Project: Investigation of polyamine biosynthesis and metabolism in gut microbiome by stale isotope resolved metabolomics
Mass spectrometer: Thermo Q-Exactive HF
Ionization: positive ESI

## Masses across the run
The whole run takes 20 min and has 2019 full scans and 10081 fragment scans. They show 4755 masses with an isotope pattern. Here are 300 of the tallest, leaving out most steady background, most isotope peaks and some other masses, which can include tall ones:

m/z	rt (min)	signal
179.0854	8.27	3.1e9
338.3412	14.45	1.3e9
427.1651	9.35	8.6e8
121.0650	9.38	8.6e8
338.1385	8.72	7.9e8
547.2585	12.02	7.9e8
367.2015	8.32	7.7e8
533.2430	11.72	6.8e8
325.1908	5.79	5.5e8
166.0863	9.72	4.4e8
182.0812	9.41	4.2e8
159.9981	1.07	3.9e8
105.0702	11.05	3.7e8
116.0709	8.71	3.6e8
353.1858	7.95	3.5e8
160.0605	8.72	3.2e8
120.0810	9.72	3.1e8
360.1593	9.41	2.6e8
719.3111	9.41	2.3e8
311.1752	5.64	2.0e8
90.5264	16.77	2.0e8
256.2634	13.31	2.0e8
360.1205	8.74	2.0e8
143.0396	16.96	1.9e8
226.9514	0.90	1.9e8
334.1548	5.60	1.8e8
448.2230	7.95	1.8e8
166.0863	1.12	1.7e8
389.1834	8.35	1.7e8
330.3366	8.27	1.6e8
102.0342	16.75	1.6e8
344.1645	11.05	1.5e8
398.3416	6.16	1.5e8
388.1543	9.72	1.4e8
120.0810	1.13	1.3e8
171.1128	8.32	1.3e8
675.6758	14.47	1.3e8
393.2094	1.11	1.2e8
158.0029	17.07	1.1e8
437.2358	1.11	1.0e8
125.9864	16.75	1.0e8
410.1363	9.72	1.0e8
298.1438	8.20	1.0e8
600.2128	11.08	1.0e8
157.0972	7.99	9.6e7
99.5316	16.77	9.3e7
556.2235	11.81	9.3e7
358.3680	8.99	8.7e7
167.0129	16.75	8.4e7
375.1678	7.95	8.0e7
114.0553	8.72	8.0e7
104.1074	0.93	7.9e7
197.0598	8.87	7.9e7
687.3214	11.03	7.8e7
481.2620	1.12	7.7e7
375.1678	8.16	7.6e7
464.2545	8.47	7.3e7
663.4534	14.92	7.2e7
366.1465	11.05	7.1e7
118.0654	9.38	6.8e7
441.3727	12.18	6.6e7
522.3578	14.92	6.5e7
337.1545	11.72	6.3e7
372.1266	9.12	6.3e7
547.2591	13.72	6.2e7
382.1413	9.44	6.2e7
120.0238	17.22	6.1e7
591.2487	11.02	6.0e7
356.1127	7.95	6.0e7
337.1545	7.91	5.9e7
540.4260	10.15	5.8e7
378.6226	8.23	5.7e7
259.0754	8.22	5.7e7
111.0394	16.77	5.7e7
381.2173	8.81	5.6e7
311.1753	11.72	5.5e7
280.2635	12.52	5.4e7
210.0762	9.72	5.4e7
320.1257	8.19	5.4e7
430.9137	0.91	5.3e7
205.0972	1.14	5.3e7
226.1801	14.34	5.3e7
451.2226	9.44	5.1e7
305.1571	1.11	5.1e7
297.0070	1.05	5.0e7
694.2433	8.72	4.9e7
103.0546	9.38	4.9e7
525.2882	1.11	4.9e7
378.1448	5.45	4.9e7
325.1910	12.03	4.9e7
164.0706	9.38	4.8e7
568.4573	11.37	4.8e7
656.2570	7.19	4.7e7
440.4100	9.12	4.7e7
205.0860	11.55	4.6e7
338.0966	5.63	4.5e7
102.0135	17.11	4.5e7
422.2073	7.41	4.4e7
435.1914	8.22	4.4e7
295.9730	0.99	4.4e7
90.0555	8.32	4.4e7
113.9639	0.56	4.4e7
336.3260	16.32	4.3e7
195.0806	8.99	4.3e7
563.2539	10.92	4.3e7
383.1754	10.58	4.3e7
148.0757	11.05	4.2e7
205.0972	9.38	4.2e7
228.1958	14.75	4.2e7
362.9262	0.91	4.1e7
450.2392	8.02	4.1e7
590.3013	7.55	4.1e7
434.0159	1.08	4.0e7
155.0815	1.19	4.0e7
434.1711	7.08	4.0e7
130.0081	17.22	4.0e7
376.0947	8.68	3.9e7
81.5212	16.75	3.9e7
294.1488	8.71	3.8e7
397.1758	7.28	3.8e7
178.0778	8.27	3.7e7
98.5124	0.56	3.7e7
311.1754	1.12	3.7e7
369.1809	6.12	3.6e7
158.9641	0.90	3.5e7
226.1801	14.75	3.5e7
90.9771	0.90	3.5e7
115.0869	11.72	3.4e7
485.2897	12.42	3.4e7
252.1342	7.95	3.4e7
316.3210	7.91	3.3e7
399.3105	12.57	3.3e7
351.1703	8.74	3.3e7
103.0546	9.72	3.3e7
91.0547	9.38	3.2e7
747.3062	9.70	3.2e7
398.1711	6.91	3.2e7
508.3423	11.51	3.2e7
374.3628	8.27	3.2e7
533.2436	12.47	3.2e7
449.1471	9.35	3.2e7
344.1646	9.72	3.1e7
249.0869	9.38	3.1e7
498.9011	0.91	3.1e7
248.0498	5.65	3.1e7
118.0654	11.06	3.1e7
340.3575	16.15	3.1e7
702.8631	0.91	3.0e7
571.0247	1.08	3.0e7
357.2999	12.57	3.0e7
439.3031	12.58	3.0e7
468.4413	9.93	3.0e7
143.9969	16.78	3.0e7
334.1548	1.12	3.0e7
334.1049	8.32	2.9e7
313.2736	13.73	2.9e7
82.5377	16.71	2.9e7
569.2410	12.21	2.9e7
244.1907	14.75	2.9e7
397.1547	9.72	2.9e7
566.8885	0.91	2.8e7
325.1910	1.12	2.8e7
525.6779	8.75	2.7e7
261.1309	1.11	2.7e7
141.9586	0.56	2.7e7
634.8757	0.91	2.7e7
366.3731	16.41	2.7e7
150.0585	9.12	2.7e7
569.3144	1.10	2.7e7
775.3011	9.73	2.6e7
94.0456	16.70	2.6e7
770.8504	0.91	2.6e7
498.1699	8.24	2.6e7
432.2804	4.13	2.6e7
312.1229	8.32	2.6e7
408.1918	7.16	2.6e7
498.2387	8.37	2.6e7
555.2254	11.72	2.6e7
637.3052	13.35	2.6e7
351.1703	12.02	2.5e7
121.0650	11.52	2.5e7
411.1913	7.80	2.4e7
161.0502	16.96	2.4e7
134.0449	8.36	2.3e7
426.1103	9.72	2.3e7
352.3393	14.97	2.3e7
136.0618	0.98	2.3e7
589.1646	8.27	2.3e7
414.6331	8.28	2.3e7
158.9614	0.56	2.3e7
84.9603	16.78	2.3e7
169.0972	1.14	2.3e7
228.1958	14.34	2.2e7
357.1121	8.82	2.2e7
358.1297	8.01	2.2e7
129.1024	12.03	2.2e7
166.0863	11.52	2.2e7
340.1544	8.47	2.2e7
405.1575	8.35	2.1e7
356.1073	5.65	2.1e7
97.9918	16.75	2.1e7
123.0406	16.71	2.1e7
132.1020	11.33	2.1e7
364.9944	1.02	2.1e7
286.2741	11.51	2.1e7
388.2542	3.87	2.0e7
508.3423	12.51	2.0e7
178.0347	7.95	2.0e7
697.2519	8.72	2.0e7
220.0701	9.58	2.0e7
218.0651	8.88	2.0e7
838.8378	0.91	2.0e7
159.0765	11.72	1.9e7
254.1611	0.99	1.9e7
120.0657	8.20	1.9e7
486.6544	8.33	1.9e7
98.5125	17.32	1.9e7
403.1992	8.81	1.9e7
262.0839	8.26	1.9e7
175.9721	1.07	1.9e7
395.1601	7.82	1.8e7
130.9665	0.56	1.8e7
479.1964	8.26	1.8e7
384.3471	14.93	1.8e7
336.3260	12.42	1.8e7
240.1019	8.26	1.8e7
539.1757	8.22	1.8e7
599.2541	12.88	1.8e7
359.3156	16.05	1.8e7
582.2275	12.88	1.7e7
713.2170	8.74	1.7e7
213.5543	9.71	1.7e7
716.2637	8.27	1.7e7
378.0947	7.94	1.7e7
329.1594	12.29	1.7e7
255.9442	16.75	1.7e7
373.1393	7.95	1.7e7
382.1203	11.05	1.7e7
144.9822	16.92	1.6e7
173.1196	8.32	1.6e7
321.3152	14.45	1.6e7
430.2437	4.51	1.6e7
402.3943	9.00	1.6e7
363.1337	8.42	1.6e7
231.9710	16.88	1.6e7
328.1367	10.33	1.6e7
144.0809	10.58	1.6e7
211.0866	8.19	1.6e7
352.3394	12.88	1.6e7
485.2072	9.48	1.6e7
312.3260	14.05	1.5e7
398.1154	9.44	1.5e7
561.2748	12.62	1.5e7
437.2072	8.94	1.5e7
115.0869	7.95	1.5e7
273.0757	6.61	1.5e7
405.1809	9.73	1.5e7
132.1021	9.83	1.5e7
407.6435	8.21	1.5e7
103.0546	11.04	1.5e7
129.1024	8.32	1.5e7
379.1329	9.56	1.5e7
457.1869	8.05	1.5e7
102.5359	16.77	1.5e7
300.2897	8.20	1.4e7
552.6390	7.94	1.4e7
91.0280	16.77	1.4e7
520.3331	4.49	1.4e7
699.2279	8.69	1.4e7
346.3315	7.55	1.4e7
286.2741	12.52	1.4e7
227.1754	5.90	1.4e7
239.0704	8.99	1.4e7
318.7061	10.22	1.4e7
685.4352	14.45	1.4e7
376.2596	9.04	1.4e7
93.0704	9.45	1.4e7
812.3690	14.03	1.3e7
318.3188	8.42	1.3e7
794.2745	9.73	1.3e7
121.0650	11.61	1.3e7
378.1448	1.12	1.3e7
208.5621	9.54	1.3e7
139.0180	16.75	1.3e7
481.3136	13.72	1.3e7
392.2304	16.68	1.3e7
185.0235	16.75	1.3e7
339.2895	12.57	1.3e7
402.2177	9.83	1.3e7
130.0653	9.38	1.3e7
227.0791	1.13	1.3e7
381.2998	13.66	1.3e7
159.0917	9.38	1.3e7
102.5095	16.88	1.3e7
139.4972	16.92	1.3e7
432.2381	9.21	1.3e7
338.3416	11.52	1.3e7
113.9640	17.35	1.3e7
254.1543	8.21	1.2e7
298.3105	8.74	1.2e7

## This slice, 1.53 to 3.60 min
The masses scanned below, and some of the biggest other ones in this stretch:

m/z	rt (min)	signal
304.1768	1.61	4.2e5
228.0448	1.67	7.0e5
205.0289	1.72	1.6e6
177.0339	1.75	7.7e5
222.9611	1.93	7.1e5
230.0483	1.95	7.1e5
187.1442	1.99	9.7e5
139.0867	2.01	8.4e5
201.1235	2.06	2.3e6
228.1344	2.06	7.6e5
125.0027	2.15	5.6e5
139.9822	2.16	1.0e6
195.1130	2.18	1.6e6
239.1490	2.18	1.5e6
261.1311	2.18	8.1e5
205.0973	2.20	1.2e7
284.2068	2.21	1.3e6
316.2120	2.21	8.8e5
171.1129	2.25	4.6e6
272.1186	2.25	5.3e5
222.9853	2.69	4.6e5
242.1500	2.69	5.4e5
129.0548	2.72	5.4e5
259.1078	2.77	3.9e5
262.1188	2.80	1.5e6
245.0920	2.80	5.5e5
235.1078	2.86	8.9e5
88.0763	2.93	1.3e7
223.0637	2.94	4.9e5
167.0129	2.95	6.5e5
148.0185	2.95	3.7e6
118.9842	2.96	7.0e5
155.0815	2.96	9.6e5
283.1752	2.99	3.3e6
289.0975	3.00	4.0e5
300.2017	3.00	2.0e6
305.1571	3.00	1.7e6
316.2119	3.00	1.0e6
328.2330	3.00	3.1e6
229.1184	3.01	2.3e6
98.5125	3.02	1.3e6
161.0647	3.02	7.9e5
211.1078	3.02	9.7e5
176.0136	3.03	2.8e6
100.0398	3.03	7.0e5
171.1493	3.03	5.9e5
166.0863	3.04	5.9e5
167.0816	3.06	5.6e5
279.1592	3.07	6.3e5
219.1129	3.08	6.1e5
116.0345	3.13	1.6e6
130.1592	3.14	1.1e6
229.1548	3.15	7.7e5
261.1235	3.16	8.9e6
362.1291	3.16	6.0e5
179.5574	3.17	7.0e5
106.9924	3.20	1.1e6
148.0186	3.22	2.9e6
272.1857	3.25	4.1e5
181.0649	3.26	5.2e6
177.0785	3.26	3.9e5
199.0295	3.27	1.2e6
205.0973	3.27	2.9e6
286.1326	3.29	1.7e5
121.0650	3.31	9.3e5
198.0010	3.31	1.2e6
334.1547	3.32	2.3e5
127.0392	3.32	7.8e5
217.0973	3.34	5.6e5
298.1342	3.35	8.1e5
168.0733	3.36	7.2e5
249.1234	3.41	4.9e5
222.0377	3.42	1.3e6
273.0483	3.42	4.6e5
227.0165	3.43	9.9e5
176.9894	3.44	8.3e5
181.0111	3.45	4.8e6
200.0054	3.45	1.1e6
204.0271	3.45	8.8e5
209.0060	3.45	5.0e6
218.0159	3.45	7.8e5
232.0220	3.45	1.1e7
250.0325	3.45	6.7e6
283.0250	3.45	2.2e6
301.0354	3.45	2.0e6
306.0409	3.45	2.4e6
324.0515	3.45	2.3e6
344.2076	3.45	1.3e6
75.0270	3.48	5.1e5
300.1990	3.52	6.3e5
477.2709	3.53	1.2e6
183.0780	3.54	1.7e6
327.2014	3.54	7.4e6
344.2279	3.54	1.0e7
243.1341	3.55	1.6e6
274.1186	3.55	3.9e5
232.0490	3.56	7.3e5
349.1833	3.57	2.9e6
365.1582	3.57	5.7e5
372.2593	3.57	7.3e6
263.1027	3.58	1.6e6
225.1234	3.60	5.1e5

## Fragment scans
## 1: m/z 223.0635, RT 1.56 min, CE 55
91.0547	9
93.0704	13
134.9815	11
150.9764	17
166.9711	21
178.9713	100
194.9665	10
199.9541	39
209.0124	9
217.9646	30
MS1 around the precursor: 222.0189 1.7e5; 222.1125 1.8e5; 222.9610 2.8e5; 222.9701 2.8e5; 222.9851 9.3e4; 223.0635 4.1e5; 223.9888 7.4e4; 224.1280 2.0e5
Low-mass fragments fit 93.0704 C7H9+, 91.0547 C7H7+. The spectrum may be mixed.

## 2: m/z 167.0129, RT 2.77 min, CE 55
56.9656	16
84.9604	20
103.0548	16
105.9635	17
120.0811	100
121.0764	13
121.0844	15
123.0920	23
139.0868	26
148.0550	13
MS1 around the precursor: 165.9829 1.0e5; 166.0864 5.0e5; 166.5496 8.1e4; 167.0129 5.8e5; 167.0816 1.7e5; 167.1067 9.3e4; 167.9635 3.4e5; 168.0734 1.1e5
No confident match or formula.

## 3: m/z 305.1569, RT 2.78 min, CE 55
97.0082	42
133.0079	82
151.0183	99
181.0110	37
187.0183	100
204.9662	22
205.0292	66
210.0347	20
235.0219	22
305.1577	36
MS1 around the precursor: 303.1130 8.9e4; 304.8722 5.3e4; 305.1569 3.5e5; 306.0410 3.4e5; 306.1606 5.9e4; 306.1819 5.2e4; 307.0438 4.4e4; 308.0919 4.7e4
No annotation.

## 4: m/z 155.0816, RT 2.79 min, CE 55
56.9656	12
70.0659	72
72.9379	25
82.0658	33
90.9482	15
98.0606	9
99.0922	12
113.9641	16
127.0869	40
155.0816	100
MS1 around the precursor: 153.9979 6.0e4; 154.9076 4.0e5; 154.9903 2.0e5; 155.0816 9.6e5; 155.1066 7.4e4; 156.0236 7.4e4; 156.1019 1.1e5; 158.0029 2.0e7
Likely Cyclo-prolylglycine, O=C1NCC(=O)N2CCCC12 or a close isomer (C7H10N2O2, [M+H]+). Confidence 0.75.
Peak formulas, by exact mass: 70.0659 C4H8N+ (C3H3NO2 lost) | 82.0658 C5H8N+ (C2H3NO2 lost) | 98.0606 C5H8NO+ (C2H3NO lost) | 99.0922 C5H11N2+ (C2O2 lost) | 127.0869 C6H11N2O+ (CO lost) | 155.0816 precursor

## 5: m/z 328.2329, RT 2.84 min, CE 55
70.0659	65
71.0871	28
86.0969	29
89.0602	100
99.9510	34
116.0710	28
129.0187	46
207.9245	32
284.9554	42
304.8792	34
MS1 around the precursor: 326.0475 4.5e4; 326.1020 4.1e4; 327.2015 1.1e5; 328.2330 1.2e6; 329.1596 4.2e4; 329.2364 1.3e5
Low-mass fragments fit 116.0710 C5H10NO2+, 89.0602 C4H9O2+, 86.0969 C5H12N+.

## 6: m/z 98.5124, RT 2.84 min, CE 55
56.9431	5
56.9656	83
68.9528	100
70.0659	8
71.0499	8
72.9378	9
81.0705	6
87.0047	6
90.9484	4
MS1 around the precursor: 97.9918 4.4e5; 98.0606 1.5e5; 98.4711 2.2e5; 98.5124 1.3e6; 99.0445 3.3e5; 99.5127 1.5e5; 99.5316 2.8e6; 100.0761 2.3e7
Not annotated. The spectrum may be mixed.

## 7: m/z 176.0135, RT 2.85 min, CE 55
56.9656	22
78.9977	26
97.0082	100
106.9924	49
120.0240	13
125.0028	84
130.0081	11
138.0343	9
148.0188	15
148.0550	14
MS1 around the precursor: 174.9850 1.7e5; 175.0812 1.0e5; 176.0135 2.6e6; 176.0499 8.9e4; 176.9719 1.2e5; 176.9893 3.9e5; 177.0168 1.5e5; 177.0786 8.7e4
Neutral losses: CO to 148.0188, CH2O2 to 130.0081.

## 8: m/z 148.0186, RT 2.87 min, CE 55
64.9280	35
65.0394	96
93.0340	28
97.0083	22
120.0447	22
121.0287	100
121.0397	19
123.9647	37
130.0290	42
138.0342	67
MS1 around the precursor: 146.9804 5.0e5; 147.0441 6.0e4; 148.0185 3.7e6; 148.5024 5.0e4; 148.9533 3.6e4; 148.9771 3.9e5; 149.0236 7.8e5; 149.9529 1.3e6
Unassigned.

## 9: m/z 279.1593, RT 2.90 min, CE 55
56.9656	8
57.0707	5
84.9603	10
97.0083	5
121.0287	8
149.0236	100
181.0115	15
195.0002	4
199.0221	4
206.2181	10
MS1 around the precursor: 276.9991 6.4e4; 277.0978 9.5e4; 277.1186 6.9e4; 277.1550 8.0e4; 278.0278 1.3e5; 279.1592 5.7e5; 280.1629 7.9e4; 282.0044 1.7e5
Tentatively Dibutyl phthalate, CCCCOC(=O)c1ccccc1C(=O)OCCCC or a related isomer (C16H22O4, [M+H]+). Confidence 0.54. Class: Benzene and substituted derivatives.
Peak formulas, by exact mass: 57.0707 C4H9+ | 121.0287 C7H5O2+ | 149.0236 C8H5O3+

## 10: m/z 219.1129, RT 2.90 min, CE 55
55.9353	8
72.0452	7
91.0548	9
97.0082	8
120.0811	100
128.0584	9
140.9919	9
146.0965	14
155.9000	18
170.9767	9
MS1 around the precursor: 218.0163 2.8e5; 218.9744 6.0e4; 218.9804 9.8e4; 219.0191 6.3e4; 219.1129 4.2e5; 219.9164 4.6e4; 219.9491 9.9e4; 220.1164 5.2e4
C12H15N2O2+; most likely C12H14N2O2 as [M+H]+. No structure assigned. A better scan would help confirm this. Confidence 0.78.
Peak formulas, by exact mass: 72.0452 C3H6NO+ | 91.0548 C7H7+ | 120.0811 C8H10N+ (C4H5NO2 lost) | 146.0965 C10H12N+ (C2H3NO2 lost)
Chance of each structure for C12H14N2O2 [M+H]+: Cyclo(L-Phe-Ala), CC1NC(=O)C(Cc2ccccc2)NC1=O (24%) | none of these (76%)

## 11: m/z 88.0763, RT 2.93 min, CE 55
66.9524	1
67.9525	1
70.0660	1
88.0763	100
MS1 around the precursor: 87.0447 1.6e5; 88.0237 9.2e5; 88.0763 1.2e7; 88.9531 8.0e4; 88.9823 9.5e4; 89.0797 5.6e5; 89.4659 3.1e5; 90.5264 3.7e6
Tentative composition C4H10NO+.

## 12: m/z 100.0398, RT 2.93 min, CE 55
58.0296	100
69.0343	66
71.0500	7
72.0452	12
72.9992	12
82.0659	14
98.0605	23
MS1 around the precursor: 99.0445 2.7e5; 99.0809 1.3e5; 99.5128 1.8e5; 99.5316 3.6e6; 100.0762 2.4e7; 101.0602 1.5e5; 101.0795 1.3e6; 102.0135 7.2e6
Neutral losses: C2H2O to 58.0296. The spectrum may be mixed.

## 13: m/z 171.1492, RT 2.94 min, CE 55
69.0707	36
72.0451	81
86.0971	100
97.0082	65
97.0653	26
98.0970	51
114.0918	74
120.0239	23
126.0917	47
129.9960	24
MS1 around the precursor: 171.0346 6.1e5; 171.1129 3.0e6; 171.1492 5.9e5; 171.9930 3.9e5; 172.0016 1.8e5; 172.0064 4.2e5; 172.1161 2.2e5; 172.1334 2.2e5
C9H19N2O+; most likely C9H18N2O as [M+H]+. No structure assigned. Confidence 0.78. The spectrum may be mixed.
Peak formulas, by exact mass: 69.0707 C5H9+ | 72.0451 C3H6NO+ (C6H13N lost) | 86.0971 C5H12N+ (C4H7NO lost) | 97.0653 C6H9O+ (C3H10N2 lost) | 98.0970 C6H12N+ (C3H7NO lost) | 114.0918 C6H12NO+ (C3H7N lost) | 126.0917 C7H12NO+ (C2H7N lost)

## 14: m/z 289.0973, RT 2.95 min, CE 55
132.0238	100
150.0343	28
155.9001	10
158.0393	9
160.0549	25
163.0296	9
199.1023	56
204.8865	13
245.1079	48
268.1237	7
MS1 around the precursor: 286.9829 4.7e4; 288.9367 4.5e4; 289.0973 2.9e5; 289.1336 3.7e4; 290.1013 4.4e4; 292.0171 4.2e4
Neutral losses: CO2 to 245.1079, C5H7NO3 to 160.0549.

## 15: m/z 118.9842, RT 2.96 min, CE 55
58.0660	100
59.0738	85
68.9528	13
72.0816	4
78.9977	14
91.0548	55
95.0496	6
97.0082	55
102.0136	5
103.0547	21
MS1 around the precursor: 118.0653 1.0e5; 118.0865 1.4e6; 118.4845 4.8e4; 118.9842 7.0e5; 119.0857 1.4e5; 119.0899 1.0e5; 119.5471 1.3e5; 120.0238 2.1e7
Unknown.

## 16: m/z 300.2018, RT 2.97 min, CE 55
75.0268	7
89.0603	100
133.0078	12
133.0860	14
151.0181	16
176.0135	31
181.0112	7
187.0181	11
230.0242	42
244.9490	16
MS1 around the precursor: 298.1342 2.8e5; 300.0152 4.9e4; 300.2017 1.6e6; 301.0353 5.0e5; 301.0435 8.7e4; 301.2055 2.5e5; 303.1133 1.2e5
Tentative composition C12H30NO7+. This spectrum alone may not be enough to confirm it.

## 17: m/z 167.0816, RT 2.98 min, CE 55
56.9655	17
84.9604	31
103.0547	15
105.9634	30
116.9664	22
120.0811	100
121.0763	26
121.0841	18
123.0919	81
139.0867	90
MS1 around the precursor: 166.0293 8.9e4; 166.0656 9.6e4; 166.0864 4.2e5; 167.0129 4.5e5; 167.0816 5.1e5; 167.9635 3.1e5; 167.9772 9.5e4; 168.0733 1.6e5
C8H11N2O2+; most likely C8H10N2O2 as [M+H]+. No structure assigned. The spectrum may be mixed.

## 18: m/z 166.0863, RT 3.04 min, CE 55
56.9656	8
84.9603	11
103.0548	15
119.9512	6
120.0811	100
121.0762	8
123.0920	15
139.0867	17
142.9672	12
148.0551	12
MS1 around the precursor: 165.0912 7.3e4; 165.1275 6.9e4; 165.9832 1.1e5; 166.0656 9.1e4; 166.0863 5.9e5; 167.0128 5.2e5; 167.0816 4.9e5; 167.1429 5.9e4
Composition C9H12NO2+; not identified further. Confidence 1.00.
Peak formulas, by exact mass: 103.0548 C8H7+ (CH5NO2 lost) | 120.0811 C8H10N+ (CH2O2 lost)
Chance of each structure: Phenylalanine, NC(Cc1ccccc1)C(=O)O as [M+H]+ (10%) | Cinnamic acid, O=C(O)C=Cc1ccccc1 as [M+NH4]+ (9%) | none of these (81%)

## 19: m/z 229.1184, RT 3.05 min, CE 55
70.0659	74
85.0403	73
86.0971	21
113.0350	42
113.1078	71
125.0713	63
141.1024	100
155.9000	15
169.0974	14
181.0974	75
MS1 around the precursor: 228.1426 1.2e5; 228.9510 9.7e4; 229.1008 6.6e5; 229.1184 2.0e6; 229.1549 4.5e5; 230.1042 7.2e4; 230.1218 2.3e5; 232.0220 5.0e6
C10H17N2O4+; most likely C10H16N2O4 as [M+H]+. No structure assigned. Confidence 0.97. Class: Carboxylic acids and derivatives.
Peak formulas, by exact mass: 70.0659 C4H8N+ | 85.0403 C3H5N2O+ | 86.0971 C5H12N+ | 113.0350 C4H5N2O2+ | 113.1078 C6H13N2+ | 125.0713 C6H9N2O+ | 141.1024 C7H13N2O+ (C3H4O3 lost) | 169.0974 C8H13N2O2+ (C2H4O2 lost) | 181.0974 C9H13N2O2+ (CH4O2 lost)

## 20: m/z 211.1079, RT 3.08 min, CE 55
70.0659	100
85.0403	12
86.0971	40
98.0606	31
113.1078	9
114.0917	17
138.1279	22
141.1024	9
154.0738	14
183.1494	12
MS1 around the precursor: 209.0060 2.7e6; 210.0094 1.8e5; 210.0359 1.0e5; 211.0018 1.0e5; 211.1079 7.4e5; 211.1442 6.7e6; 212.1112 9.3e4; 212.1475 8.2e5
Comes out with scan 19, and together they fit one molecule, C10H16N2O4, as [M+H]+ there and [M+H-H2O]+ here. So this ion is probably C10H15N2O3+.
Peak formulas, by exact mass: 70.0659 C4H8N+ | 85.0403 C3H5N2O+ | 86.0971 C5H12N+ | 98.0606 C5H8NO+ | 113.1078 C6H13N2+ (C4H2O3 lost) | 114.0917 C6H12NO+ (C4H3NO2 lost) | 141.1024 C7H13N2O+ (C3H2O2 lost) | 154.0738 C7H10N2O2+•
Chance of each structure for C10H14N2O3 [M+H]+: Cyclic-Pro-hyp, O=C1C2CC(O)CN2C(=O)C2CCCN12 (18%) | none of these (82%)

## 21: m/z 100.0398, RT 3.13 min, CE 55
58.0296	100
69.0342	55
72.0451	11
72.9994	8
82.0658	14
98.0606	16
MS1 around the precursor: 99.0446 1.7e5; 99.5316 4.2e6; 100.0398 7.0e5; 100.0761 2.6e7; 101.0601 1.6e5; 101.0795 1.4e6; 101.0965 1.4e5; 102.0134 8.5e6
Tentative composition C4H6NO2+. Confidence 0.63. The spectrum may be mixed.
Peak formulas, by exact mass: 58.0296 C2H4NO+ (C2H2O lost) | 72.0451 C3H6NO+ (CO lost)

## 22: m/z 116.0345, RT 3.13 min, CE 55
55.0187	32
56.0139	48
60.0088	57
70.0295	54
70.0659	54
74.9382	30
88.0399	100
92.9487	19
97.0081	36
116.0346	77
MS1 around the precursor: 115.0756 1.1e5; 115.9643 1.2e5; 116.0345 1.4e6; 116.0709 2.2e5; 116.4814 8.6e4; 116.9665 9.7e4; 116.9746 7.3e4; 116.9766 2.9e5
C4H6NO3+; most likely C4H5NO3 as [M+H]+. No structure assigned. Confidence 0.83.
Peak formulas, by exact mass: 55.0187 C3H3O+ (CH3NO2 lost) | 56.0139 C2H2NO+ (C2H4O2 lost) | 60.0088 CH2NO2+ (C3H4O lost) | 70.0295 C3H4NO+ (CH2O2 lost) | 88.0399 C3H6NO2+ (CO lost) | 116.0346 precursor
Chance of each structure for C4H5NO3 [M+H]+: N-Hydroxysuccinimide, O=C1CCC(=O)N1O (27%) | none of these (73%)

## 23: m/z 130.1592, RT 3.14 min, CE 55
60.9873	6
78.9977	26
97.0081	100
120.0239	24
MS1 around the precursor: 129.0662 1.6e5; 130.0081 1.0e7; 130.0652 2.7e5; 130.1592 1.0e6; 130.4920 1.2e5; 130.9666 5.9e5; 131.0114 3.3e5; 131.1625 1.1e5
Tentative composition C8H20N+. Much of the strong signal is not assigned to this ion. The spectrum may be mixed.

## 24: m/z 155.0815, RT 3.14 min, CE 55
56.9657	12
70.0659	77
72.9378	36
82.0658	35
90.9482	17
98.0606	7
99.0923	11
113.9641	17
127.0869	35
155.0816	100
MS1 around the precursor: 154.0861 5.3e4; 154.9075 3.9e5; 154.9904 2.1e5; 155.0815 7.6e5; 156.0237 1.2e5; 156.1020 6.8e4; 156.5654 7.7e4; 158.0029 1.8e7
Likely Cyclo-prolylglycine, O=C1NCC(=O)N2CCCC12 or a close isomer (C7H10N2O2, [M+H]+). Confidence 0.75.
Peak formulas, by exact mass: 70.0659 C4H8N+ (C3H3NO2 lost) | 82.0658 C5H8N+ (C2H3NO2 lost) | 98.0606 C5H8NO+ (C2H3NO lost) | 99.0923 C5H11N2+ (C2O2 lost) | 127.0869 C6H11N2O+ (CO lost) | 155.0816 precursor

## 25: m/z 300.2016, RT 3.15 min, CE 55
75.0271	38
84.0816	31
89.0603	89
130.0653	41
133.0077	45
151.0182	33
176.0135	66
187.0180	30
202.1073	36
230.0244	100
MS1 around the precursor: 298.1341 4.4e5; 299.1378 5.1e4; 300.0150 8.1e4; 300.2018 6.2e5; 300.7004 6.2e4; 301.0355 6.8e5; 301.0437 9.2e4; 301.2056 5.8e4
Low-mass fragments fit 89.0603 C4H9O2+.

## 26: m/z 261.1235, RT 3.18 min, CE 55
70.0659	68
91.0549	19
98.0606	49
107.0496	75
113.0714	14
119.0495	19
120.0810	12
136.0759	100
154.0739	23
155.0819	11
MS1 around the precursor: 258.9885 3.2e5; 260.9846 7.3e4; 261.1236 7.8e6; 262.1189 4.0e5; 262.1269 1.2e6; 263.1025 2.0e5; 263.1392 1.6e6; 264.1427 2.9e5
Level 2: cyclo(tyrosyl-prolyl) | C14H16N2O3 | [M+H]+ | O=C1C(Cc2ccc(O)cc2)N=C(O)C2CCCN12.
Peak formulas, by exact mass: 70.0659 C4H8N+ pyrrolinium (proline/pyrrolidine immonium) | 98.0606 C5H8NO+ | 107.0496 C7H7O+ hydroxybenzyl | 113.0714 C5H9N2O+ | 119.0495 C8H7O+ | 136.0759 C8H10NO+ tyrosine immonium | 154.0739 C7H10N2O2+• | 155.0819 C7H11N2O2+

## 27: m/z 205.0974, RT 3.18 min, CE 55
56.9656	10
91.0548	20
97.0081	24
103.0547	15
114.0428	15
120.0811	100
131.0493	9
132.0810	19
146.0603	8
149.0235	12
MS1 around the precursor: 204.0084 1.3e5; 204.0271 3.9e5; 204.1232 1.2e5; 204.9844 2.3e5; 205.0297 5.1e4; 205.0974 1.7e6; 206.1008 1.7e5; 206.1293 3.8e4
C11H13N2O2+; most likely C11H12N2O2 as [M+H]+. No structure assigned. Confidence 0.84.
Peak formulas, by exact mass: 91.0548 C7H7+ | 103.0547 C8H7+ | 120.0811 C8H10N+ (C3H3NO2 lost) | 131.0493 C9H7O+ (C2H6N2O lost) | 132.0810 C9H10N+ (C2H3NO2 lost) | 146.0603 C9H8NO+ (C2H5NO lost)
Chance of each structure for C11H12N2O2 [M+H]+: O=C1CNC(=O)C(Cc2ccccc2)N1 (18%) | none of these (82%)

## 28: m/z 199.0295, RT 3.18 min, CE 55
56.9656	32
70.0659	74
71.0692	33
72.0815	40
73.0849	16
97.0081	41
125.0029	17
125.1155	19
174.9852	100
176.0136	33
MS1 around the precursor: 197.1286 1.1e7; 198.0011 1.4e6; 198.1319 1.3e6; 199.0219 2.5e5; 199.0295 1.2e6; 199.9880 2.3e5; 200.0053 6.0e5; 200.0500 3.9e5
Unknown.

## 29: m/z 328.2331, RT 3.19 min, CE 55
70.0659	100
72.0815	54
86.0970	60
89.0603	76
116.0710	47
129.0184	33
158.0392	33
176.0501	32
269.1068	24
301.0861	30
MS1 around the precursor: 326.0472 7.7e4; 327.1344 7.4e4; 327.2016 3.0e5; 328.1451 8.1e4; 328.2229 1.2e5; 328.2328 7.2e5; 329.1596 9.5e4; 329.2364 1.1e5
Low-mass fragments fit 116.0710 C5H10NO2+, 89.0603 C4H9O2+, 86.0970 C5H12N+, 72.0815 C4H10N+.

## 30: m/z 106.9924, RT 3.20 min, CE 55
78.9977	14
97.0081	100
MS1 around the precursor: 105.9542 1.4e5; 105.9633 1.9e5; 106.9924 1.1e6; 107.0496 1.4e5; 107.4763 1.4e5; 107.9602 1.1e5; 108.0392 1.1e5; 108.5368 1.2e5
Reads as aluminium adduct ion (AlCH4O4+). Confidence 0.80.

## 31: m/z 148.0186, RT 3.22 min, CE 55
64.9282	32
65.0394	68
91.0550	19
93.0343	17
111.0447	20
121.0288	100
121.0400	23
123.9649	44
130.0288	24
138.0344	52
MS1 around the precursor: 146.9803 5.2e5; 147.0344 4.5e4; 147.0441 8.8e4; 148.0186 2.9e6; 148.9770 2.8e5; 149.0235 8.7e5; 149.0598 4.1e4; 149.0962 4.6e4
Not annotated.

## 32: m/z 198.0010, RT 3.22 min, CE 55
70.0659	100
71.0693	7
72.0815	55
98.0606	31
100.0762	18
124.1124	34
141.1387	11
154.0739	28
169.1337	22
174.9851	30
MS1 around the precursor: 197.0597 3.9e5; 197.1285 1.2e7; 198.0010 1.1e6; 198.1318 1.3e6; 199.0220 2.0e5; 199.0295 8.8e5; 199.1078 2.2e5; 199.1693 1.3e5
No annotation. The spectrum may be mixed.

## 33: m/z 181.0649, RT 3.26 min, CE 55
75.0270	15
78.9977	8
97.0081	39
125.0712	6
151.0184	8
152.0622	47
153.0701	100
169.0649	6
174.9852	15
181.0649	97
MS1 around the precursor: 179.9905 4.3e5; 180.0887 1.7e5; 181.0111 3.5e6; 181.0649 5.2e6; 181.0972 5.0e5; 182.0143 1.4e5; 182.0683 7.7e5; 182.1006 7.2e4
Composition C13H9O+; not identified further. Confidence 0.94.
Peak formulas, by exact mass: 152.0622 C12H8+• | 153.0701 C12H9+ (CO lost) | 181.0649 precursor
Chance of each structure for C13H8O [M+H]+: Fluorenone, O=C1c2ccccc2-c2ccccc21 (34%) | none of these (66%)

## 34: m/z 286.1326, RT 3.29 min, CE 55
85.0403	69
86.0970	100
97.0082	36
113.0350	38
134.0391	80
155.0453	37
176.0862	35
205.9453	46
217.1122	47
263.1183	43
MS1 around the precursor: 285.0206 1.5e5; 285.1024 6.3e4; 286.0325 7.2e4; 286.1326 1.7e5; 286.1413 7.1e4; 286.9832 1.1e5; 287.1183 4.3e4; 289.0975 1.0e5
Low-mass fragments fit 113.0350 C4H5N2O2+, 86.0970 C5H12N+, 85.0403 C3H5N2O+.

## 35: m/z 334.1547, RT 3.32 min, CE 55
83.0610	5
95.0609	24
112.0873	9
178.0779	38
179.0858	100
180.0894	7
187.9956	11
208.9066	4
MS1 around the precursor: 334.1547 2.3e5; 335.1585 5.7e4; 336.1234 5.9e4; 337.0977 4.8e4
C20H20N3O2+; most likely C20H19N3O2 as [M+H]+. No structure assigned. Confidence 0.96. Class: Fluorenes.
Peak formulas, by exact mass: 83.0610 C4H7N2+ | 95.0609 C5H7N2+ | 112.0873 C5H10N3+ | 178.0779 C14H10+• | 179.0858 C14H11+

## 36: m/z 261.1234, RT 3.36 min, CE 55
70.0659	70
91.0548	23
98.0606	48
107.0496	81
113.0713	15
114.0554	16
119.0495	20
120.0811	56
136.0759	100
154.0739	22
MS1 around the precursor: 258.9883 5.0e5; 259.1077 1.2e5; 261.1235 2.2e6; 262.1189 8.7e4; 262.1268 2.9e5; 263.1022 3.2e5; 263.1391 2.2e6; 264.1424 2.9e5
[M+H]+ of C14H16N2O3. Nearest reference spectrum cyclo(tyrosyl-prolyl), C1(O)=NC(Cc2ccc(O)cc2)C(=O)N2CCCC12; the fit is partial, so an isomer is as likely. Belongs to Organic acids and derivatives / Carboxylic acids and derivatives.
Peak formulas, by exact mass: 70.0659 C4H8N+ | 91.0548 C7H7+ | 98.0606 C5H8NO+ | 107.0496 C7H7O+ | 113.0713 C5H9N2O+ | 114.0554 C5H8NO2+ | 119.0495 C8H7O+ | 136.0759 C8H10NO+ | 154.0739 C7H10N2O2+•

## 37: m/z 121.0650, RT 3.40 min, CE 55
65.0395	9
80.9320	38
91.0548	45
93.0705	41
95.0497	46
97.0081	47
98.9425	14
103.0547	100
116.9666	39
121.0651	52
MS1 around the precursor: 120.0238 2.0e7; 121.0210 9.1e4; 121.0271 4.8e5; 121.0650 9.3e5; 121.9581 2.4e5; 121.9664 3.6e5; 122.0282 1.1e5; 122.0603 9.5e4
Composition C8H9O+; not identified further. Confidence 0.99. Class: Benzene and substituted derivatives.
Peak formulas, by exact mass: 65.0395 C5H5+ (C3H4O lost) | 91.0548 C7H7+ (CH2O lost) | 93.0705 C7H9+ (CO lost) | 95.0497 C6H7O+ (C2H2 lost) | 103.0547 C8H7+ (H2O lost) | 121.0651 precursor

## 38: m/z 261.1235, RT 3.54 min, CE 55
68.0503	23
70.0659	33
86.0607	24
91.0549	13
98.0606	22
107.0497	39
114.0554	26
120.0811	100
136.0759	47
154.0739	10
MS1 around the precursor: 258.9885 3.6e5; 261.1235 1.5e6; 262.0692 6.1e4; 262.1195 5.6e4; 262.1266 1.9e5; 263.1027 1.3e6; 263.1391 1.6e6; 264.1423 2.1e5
C14H17N2O3+; most likely C14H16N2O3 as [M+H]+. No structure assigned. Confidence 0.92. Class: Carboxylic acids and derivatives.
Peak formulas, by exact mass: 68.0503 C4H6N+ | 70.0659 C4H8N+ | 86.0607 C4H8NO+ | 91.0549 C7H7+ | 98.0606 C5H8NO+ | 107.0497 C7H7O+ | 114.0554 C5H8NO2+ | 120.0811 C8H10N+ | 136.0759 C8H10NO+

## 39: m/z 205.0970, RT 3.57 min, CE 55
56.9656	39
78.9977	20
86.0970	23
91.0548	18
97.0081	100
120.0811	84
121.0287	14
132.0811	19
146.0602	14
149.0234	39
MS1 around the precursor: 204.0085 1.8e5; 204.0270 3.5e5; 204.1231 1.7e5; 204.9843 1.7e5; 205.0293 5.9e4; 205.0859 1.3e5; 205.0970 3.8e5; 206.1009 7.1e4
C11H13N2O2+; most likely C11H12N2O2 as [M+H]+. No structure assigned. Much of the strong signal is not assigned to this ion.

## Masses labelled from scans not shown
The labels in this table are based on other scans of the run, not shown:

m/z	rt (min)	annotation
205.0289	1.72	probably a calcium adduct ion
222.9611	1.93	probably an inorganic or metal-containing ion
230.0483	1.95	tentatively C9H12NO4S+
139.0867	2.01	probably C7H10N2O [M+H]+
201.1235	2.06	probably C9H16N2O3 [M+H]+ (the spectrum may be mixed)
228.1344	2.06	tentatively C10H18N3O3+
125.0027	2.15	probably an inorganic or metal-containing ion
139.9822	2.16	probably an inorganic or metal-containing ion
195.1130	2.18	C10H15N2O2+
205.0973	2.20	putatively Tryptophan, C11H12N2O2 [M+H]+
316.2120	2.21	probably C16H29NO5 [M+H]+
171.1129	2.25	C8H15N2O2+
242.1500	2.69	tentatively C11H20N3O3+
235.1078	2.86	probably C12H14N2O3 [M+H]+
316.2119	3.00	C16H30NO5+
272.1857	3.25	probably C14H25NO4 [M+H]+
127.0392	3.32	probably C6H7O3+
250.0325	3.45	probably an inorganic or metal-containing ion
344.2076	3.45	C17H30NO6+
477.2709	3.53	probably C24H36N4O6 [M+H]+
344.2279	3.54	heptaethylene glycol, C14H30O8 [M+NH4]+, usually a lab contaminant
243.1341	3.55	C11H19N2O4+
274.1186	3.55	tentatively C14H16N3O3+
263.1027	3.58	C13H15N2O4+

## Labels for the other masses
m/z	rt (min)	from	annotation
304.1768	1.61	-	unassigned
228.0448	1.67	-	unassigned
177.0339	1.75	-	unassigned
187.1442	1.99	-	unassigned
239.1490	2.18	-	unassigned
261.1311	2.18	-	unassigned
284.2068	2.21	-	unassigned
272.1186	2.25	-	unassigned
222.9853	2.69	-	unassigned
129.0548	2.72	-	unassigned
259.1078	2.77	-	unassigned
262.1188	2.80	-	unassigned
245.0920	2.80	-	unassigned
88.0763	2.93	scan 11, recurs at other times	tentatively C4H10NO+ (perhaps background, or a peak's tail)
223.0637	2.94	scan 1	unassigned
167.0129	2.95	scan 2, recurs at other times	unassigned (perhaps background, or a peak's tail)
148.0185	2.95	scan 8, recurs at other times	unassigned (perhaps background, or a peak's tail)
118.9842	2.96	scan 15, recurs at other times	unassigned (perhaps background, or a peak's tail)
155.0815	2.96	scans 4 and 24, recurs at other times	likely Cyclo-prolylglycine or an isomer, C7H10N2O2 [M+H]+ (perhaps background, or a peak's tail)
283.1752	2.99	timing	probably [M+H]+ of the molecule that gives 300.2017 (tentatively C12H26O7)
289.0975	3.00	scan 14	unassigned
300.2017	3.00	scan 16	tentatively C12H30NO7+, which with 283.1752 and 305.1571 fits [M+NH4]+ of C12H26O7
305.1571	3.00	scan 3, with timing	probably [M+Na]+ of the molecule that gives 300.2017 (tentatively C12H26O7)
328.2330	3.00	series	probably a PEG-type polymer or detergent, one of a series with steps of C2H4O
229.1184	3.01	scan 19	probably C10H16N2O4 [M+H]+
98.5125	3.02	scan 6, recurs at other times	unassigned (perhaps background, or a peak's tail)
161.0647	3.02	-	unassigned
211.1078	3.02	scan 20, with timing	probably [M+H-H2O]+ of the molecule that gives 229.1184 (C10H16N2O4)
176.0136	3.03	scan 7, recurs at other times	unassigned (perhaps background, or a peak's tail)
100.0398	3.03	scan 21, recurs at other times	tentatively C4H6NO2+ (the spectrum may be mixed) (perhaps background, or a peak's tail)
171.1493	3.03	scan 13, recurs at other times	probably C9H18N2O [M+H]+ (the spectrum may be mixed) (perhaps background, or a peak's tail)
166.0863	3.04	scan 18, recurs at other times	C9H12NO2+ (perhaps background, or a peak's tail)
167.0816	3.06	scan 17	probably C8H10N2O2 [M+H]+ (the spectrum may be mixed)
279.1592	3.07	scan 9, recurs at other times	tentatively Dibutyl phthalate or an isomer, C16H22O4 [M+H]+, usually a lab contaminant (perhaps background, or a peak's tail)
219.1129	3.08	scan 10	probably C12H14N2O2 [M+H]+
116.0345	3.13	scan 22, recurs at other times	probably C4H5NO3 [M+H]+ (perhaps background, or a peak's tail)
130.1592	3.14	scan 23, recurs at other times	tentatively C8H20N+ (the spectrum may be mixed) (perhaps background, or a peak's tail)
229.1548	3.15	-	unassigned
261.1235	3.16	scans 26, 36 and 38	putatively cyclo(tyrosyl-prolyl), C14H16N2O3 [M+H]+
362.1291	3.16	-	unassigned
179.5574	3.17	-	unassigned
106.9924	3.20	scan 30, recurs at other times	probably an aluminium adduct ion (perhaps background, or a peak's tail)
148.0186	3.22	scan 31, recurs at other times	unassigned (perhaps background, or a peak's tail)
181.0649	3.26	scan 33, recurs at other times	C13H9O+ (perhaps background, or a peak's tail)
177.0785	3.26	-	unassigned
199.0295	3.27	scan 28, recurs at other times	unassigned (perhaps background, or a peak's tail)
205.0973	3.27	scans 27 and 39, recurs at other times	probably C11H12N2O2 [M+H]+ (perhaps background, or a peak's tail)
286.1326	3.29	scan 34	unassigned
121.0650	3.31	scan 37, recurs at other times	C8H9O+ (perhaps background, or a peak's tail)
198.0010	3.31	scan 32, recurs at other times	unassigned (perhaps background, or a peak's tail)
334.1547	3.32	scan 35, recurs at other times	probably C20H19N3O2 [M+H]+ (perhaps background, or a peak's tail)
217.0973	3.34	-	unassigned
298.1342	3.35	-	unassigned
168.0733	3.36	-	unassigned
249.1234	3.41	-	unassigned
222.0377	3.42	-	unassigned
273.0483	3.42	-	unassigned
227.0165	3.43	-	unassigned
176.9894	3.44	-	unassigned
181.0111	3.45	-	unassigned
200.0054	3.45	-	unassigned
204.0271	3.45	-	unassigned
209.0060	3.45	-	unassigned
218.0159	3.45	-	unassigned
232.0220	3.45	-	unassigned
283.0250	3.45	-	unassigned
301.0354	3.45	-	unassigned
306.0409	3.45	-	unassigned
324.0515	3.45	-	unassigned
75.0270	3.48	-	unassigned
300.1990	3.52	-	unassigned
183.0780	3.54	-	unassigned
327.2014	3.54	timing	probably [M+H]+ of the molecule that gives 344.2279 (heptaethylene glycol), usually a lab contaminant
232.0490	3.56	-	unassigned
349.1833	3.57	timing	probably [M+Na]+ of the molecule that gives 344.2279 (heptaethylene glycol), usually a lab contaminant
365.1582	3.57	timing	probably [M+K]+ of the molecule that gives 344.2279 (heptaethylene glycol), usually a lab contaminant
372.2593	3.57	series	probably a PEG-type polymer or detergent, one of a series with steps of C2H4O
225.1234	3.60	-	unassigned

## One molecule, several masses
- At 3.00 min, 3 masses probably come from one molecule, C12H26O7: 300.2017 [M+NH4]+, 283.1752 [M+H]+ and 305.1571 [M+Na]+.
- At 3.01 min, 2 masses probably come from one molecule, C10H16N2O4: 229.1184 [M+H]+ and 211.1078 [M+H-H2O]+.
- At 3.54 min, 4 masses probably come from one molecule, heptaethylene glycol (C14H30O8), usually a lab contaminant: 344.2279 [M+NH4]+, 327.2014 [M+H]+, 349.1833 [M+Na]+ and 365.1582 [M+K]+.